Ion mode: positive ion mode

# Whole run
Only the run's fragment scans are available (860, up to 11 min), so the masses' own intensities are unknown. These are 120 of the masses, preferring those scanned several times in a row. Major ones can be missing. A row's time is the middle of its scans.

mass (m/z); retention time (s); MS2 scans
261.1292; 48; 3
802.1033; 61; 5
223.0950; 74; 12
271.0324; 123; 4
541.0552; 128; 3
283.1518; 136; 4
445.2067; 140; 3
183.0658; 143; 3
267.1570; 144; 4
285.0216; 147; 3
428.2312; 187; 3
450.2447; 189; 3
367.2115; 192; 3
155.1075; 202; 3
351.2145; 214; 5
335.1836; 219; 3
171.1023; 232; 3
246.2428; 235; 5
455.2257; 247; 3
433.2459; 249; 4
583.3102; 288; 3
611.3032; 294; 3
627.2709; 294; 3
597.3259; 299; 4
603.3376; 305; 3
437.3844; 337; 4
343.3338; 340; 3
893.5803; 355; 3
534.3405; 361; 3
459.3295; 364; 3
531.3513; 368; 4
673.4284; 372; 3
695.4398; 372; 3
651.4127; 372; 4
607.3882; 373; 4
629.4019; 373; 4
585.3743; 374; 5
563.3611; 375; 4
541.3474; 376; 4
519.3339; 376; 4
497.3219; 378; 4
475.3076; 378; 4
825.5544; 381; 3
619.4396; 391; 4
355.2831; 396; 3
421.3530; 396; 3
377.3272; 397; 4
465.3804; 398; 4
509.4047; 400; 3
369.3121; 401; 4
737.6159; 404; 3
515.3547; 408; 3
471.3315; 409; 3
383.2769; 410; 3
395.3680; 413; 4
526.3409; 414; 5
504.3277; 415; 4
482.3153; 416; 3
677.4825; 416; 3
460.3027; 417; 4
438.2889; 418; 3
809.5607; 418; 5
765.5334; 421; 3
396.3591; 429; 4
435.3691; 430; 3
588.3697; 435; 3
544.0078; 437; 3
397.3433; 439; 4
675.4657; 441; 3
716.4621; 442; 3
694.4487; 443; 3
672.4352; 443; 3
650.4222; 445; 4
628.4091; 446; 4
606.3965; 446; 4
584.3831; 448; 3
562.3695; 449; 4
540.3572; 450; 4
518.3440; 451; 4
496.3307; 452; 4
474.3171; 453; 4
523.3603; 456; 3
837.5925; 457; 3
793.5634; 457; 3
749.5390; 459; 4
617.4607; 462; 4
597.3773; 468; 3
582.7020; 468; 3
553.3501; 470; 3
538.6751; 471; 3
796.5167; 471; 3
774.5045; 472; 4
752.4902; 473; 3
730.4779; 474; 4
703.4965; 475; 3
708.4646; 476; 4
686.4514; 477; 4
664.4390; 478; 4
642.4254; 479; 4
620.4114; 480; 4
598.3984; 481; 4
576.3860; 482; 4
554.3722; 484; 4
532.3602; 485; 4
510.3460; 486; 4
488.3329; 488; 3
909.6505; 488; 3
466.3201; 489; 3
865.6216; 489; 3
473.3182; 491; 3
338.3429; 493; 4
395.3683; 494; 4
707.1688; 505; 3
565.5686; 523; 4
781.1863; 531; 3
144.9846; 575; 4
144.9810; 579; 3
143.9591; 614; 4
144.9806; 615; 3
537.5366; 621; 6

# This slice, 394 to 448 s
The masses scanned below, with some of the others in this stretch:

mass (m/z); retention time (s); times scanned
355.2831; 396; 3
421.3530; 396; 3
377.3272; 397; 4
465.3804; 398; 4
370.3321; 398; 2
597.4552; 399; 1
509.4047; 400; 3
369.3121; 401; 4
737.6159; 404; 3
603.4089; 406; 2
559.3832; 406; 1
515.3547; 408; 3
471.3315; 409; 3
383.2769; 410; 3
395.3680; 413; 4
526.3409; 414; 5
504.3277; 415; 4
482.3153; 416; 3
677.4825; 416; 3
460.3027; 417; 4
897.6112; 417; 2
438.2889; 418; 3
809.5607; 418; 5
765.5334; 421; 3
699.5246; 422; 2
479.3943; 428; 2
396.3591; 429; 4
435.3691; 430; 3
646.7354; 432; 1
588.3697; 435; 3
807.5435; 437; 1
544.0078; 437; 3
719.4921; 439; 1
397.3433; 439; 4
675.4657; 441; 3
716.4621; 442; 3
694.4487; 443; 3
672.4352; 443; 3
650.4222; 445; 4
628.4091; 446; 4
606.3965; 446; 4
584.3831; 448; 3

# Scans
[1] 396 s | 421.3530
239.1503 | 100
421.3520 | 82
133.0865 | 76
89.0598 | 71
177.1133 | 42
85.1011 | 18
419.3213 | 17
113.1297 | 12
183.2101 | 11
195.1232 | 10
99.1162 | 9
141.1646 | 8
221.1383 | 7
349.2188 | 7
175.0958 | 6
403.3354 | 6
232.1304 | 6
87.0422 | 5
C23H49O6+; most likely C23H48O6 as [M+H]+. No structure assigned. A better scan would help confirm this.
Peak formulas, by exact mass: 85.1011 C6H13+ | 99.1162 C7H15+ | 175.0958 C8H15O4+ | 183.2101 C13H27+ | 195.1232 C8H19O5+ | 421.3520 C23H49O6+ precursor
Possible structures for C23H48O6 [M+H]+ (probability): 2-[2-[2-[2-(2-tridecoxyethoxy)ethoxy]ethoxy]ethoxy]ethanol, CCCCCCCCCCCCCOCCOCCOCCOCCOCCO 0.34 | CCCCCCCOCCOCCOCCOCCOCCOCCCCCC 0.03 | CCCCCCCCOCCOCCOCCOCCOCCOCCCCC 0.03 | CCCCCCCCC(CCCC)OCCOCCOCCOCCOCCO 0.03 | other 0.57

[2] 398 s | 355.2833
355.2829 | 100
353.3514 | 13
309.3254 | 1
Best ion formula, uncertain: C21H39O4+. A better scan would help confirm this.

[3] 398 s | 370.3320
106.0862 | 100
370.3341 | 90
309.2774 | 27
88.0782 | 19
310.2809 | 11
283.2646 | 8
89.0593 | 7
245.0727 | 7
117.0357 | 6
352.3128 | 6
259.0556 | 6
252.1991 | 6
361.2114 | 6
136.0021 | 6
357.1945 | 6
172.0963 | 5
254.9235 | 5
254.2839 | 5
Candidate ion formulas, none certain: C22H44NO3+, score 0.60. Top candidate: [M+H]+ of C22H43NO3. Assuming C22H44NO3+: fragment formulas: 309.2774 C20H37O2+, 254.2839 C17H36N+, 172.0963 C8H14NO3+, 106.0862 C4H12NO2+. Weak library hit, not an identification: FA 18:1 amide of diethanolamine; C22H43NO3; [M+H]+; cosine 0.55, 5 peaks.

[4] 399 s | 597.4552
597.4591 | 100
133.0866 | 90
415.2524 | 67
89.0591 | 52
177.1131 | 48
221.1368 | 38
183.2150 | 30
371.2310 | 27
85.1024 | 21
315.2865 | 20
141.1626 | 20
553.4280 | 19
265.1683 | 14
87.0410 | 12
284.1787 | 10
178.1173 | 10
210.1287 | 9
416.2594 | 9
Best ion formula, uncertain: C31H65O10+. A better scan would help confirm this.
Peak formulas, by exact mass: 89.0591 C4H9O2+ | 133.0866 C6H13O3+ | 141.1626 C10H21+ | 415.2524 C18H39O10+ loss of C13H26 | 553.4280 C29H61O9+ loss of C2H4O | 597.4591 C31H65O10+ precursor
Possible structures for C31H64O10 [M+H]+ (probability): CCCCCCCCCCCCCOCCOCCOCCOCCOCCOCCOCCOCCOCCO 0.12 | CC(C)CCCCCCCCCCOCCOCCOCCOCCOCCOCCOCCOCCOCCO 0.04 | CCCCCCCC(CCCCC)OCCOCCOCCOCCOCCOCCOCCOCCOCCO 0.03 | other 0.81

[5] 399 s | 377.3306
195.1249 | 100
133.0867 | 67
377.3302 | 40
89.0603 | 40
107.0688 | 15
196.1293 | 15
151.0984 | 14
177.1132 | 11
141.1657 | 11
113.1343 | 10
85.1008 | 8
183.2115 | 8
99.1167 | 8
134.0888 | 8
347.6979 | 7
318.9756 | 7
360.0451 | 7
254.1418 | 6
Fragments with one fitting formula: 99.1167 C7H15+, 85.1008 C6H13+.

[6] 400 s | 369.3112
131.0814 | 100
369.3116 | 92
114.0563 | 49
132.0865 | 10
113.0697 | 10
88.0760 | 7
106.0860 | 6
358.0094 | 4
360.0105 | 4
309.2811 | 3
Ion formula C21H41N2O3+; adduct and structure open. A better scan would help confirm this.
Peak formulas, by exact mass: 88.0760 C4H10NO+ | 106.0860 C4H12NO2+ | 131.0814 C5H11N2O2+ | 369.3116 C21H41N2O3+ precursor
Possible structures for C21H40N2O3 [M+H]+ (probability): N-[3-(oxaldehydoylamino)propyl]hexadecanamide, CCCCCCCCCCCCCCCC(=O)NCCCNC(=O)C=O 0.15 | other 0.85

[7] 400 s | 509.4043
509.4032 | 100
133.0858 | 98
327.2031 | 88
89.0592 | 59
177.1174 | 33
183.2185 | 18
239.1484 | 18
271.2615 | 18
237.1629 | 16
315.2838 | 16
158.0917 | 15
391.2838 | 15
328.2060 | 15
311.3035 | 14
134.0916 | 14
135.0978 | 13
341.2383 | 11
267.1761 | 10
Best ion formula, uncertain: C27H57O8+.

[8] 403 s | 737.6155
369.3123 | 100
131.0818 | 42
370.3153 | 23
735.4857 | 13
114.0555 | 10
Best ion formula, uncertain: C42H81N4O6+.
Peak formulas, by exact mass: 114.0555 C5H8NO2+ | 131.0818 C5H11N2O2+ | 369.3123 C21H41N2O3+

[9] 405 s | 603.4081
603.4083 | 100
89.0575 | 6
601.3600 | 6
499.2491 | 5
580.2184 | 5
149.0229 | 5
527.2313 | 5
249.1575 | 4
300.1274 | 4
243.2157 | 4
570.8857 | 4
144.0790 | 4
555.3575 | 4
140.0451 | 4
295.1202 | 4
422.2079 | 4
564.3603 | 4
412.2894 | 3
Ion formula C30H60NaO10+; adduct and structure open. Another ion of the same compound would help confirm this.

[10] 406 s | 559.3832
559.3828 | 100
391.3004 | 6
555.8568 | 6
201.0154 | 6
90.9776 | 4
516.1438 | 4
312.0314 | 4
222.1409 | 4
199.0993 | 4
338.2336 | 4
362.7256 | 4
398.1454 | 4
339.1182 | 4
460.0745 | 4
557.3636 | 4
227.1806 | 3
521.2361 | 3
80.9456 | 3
Best ion formula, uncertain: C28H56NaO9+. A better scan would help confirm this.

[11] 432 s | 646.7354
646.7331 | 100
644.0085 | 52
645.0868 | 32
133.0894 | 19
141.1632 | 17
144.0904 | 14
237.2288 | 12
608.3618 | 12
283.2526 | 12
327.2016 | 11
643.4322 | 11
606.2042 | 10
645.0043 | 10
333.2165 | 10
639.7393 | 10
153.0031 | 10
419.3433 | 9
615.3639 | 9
Fragments with one fitting formula: 141.1632 C10H21+.

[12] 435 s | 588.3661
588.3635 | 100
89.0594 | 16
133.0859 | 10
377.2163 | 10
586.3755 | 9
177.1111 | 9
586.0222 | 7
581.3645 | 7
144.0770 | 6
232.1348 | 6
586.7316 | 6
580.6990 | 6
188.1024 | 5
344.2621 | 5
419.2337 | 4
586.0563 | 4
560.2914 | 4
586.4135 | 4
Fragments with one fitting formula: 133.0859 C6H13O3+, 89.0594 C4H9O2+. Often a marker: 133.0859 (polyethylene glycol unit), 89.0594 (polyethylene glycol unit); isomers are possible.

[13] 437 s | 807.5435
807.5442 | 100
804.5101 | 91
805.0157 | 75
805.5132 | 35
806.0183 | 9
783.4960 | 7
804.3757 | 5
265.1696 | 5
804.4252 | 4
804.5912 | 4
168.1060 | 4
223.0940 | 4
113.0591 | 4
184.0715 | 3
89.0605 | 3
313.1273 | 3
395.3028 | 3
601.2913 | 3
Best ion formula, uncertain: C40H80NaO14+. Another ion of the same compound would help confirm this. Some main peaks are unassigned, so the spectrum may be mixed.

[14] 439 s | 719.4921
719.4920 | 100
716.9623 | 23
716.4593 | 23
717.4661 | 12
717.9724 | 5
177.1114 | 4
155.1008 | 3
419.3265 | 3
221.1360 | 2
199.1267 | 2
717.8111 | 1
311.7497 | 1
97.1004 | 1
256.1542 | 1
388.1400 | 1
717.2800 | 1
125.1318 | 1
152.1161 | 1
Best ion formula, uncertain: C36H72NaO12+.

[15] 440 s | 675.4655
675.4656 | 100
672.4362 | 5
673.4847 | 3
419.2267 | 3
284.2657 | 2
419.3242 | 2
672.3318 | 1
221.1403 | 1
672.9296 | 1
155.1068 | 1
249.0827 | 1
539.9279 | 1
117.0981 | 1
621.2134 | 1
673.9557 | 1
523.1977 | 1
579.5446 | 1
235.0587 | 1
Best ion formula, uncertain: C34H68NaO11+. A better scan would help confirm this.

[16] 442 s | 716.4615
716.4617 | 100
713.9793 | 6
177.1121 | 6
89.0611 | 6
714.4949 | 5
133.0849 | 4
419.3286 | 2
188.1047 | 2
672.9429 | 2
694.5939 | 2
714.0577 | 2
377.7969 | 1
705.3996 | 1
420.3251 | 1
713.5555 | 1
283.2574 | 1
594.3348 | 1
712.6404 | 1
Best ion formula, uncertain: C34H70NO12S+.

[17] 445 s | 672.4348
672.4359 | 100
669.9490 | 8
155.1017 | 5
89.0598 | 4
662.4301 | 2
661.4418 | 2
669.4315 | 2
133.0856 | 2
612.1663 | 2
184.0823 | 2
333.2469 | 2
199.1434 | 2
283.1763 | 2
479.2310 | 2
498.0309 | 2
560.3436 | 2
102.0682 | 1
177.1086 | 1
Fragments with one fitting formula: 133.0856 C6H13O3+, 89.0598 C4H9O2+. Often a marker: 133.0856 (polyethylene glycol unit), 89.0598 (polyethylene glycol unit); isomers are possible.

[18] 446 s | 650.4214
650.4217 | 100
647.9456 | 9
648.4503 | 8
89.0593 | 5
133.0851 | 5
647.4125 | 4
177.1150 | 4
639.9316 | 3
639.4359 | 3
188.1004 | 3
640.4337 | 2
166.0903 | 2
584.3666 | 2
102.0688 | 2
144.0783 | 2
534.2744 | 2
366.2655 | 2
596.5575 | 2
Fragments with one fitting formula: 89.0593 C4H9O2+. Often a marker: 89.0593 (polyethylene glycol unit); isomers are possible.

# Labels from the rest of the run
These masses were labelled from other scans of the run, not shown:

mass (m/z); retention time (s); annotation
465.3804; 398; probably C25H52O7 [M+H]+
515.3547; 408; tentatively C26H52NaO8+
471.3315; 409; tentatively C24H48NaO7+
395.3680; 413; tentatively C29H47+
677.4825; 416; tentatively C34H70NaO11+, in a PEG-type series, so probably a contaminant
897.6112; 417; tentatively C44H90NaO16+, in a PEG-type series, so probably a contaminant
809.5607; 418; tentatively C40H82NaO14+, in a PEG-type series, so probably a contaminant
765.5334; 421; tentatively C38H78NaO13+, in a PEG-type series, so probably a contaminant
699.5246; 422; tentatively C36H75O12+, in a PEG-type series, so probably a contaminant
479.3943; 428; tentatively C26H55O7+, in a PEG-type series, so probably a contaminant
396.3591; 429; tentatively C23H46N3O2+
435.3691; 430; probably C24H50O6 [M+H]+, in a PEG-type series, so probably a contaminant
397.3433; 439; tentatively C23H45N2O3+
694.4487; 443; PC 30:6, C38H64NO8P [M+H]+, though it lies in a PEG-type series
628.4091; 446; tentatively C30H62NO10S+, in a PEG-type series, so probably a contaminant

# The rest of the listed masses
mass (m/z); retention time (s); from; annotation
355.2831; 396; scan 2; tentatively C21H39O4+
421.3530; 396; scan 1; probably C23H48O6 [M+H]+
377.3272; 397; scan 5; unknown
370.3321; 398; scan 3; unknown
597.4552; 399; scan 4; tentatively C31H65O10+
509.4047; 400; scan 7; tentatively C27H57O8+
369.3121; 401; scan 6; probably C21H41N2O3+
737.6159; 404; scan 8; tentatively C42H81N4O6+
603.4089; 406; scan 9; probably C30H60NaO10+
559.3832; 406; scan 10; tentatively C28H56NaO9+
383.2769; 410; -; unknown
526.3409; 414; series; likely an ethoxylated polymer, in a series with steps of C2H4O
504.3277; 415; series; likely an ethoxylated polymer, in a series with steps of C2H4O
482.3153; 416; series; likely an ethoxylated polymer, in a series with steps of C2H4O
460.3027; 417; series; likely an ethoxylated polymer, in a series with steps of C2H4O
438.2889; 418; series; likely an ethoxylated polymer, in a series with steps of C2H4O
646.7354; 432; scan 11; unknown
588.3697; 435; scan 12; unknown
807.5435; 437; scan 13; tentatively C40H80NaO14+ (the spectrum may be mixed)
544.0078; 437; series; likely an ethoxylated polymer, in a series with steps of C2H4O
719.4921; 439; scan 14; tentatively C36H72NaO12+
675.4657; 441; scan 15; tentatively C34H68NaO11+
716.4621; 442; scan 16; tentatively C34H70NO12S+, in a PEG-type series, so probably a contaminant
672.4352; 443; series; likely an ethoxylated polymer, in a series with steps of C2H4O
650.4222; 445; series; likely an ethoxylated polymer, in a series with steps of C2H4O
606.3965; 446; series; likely an ethoxylated polymer, in a series with steps of C2H4O
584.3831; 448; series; likely an ethoxylated polymer, in a series with steps of C2H4O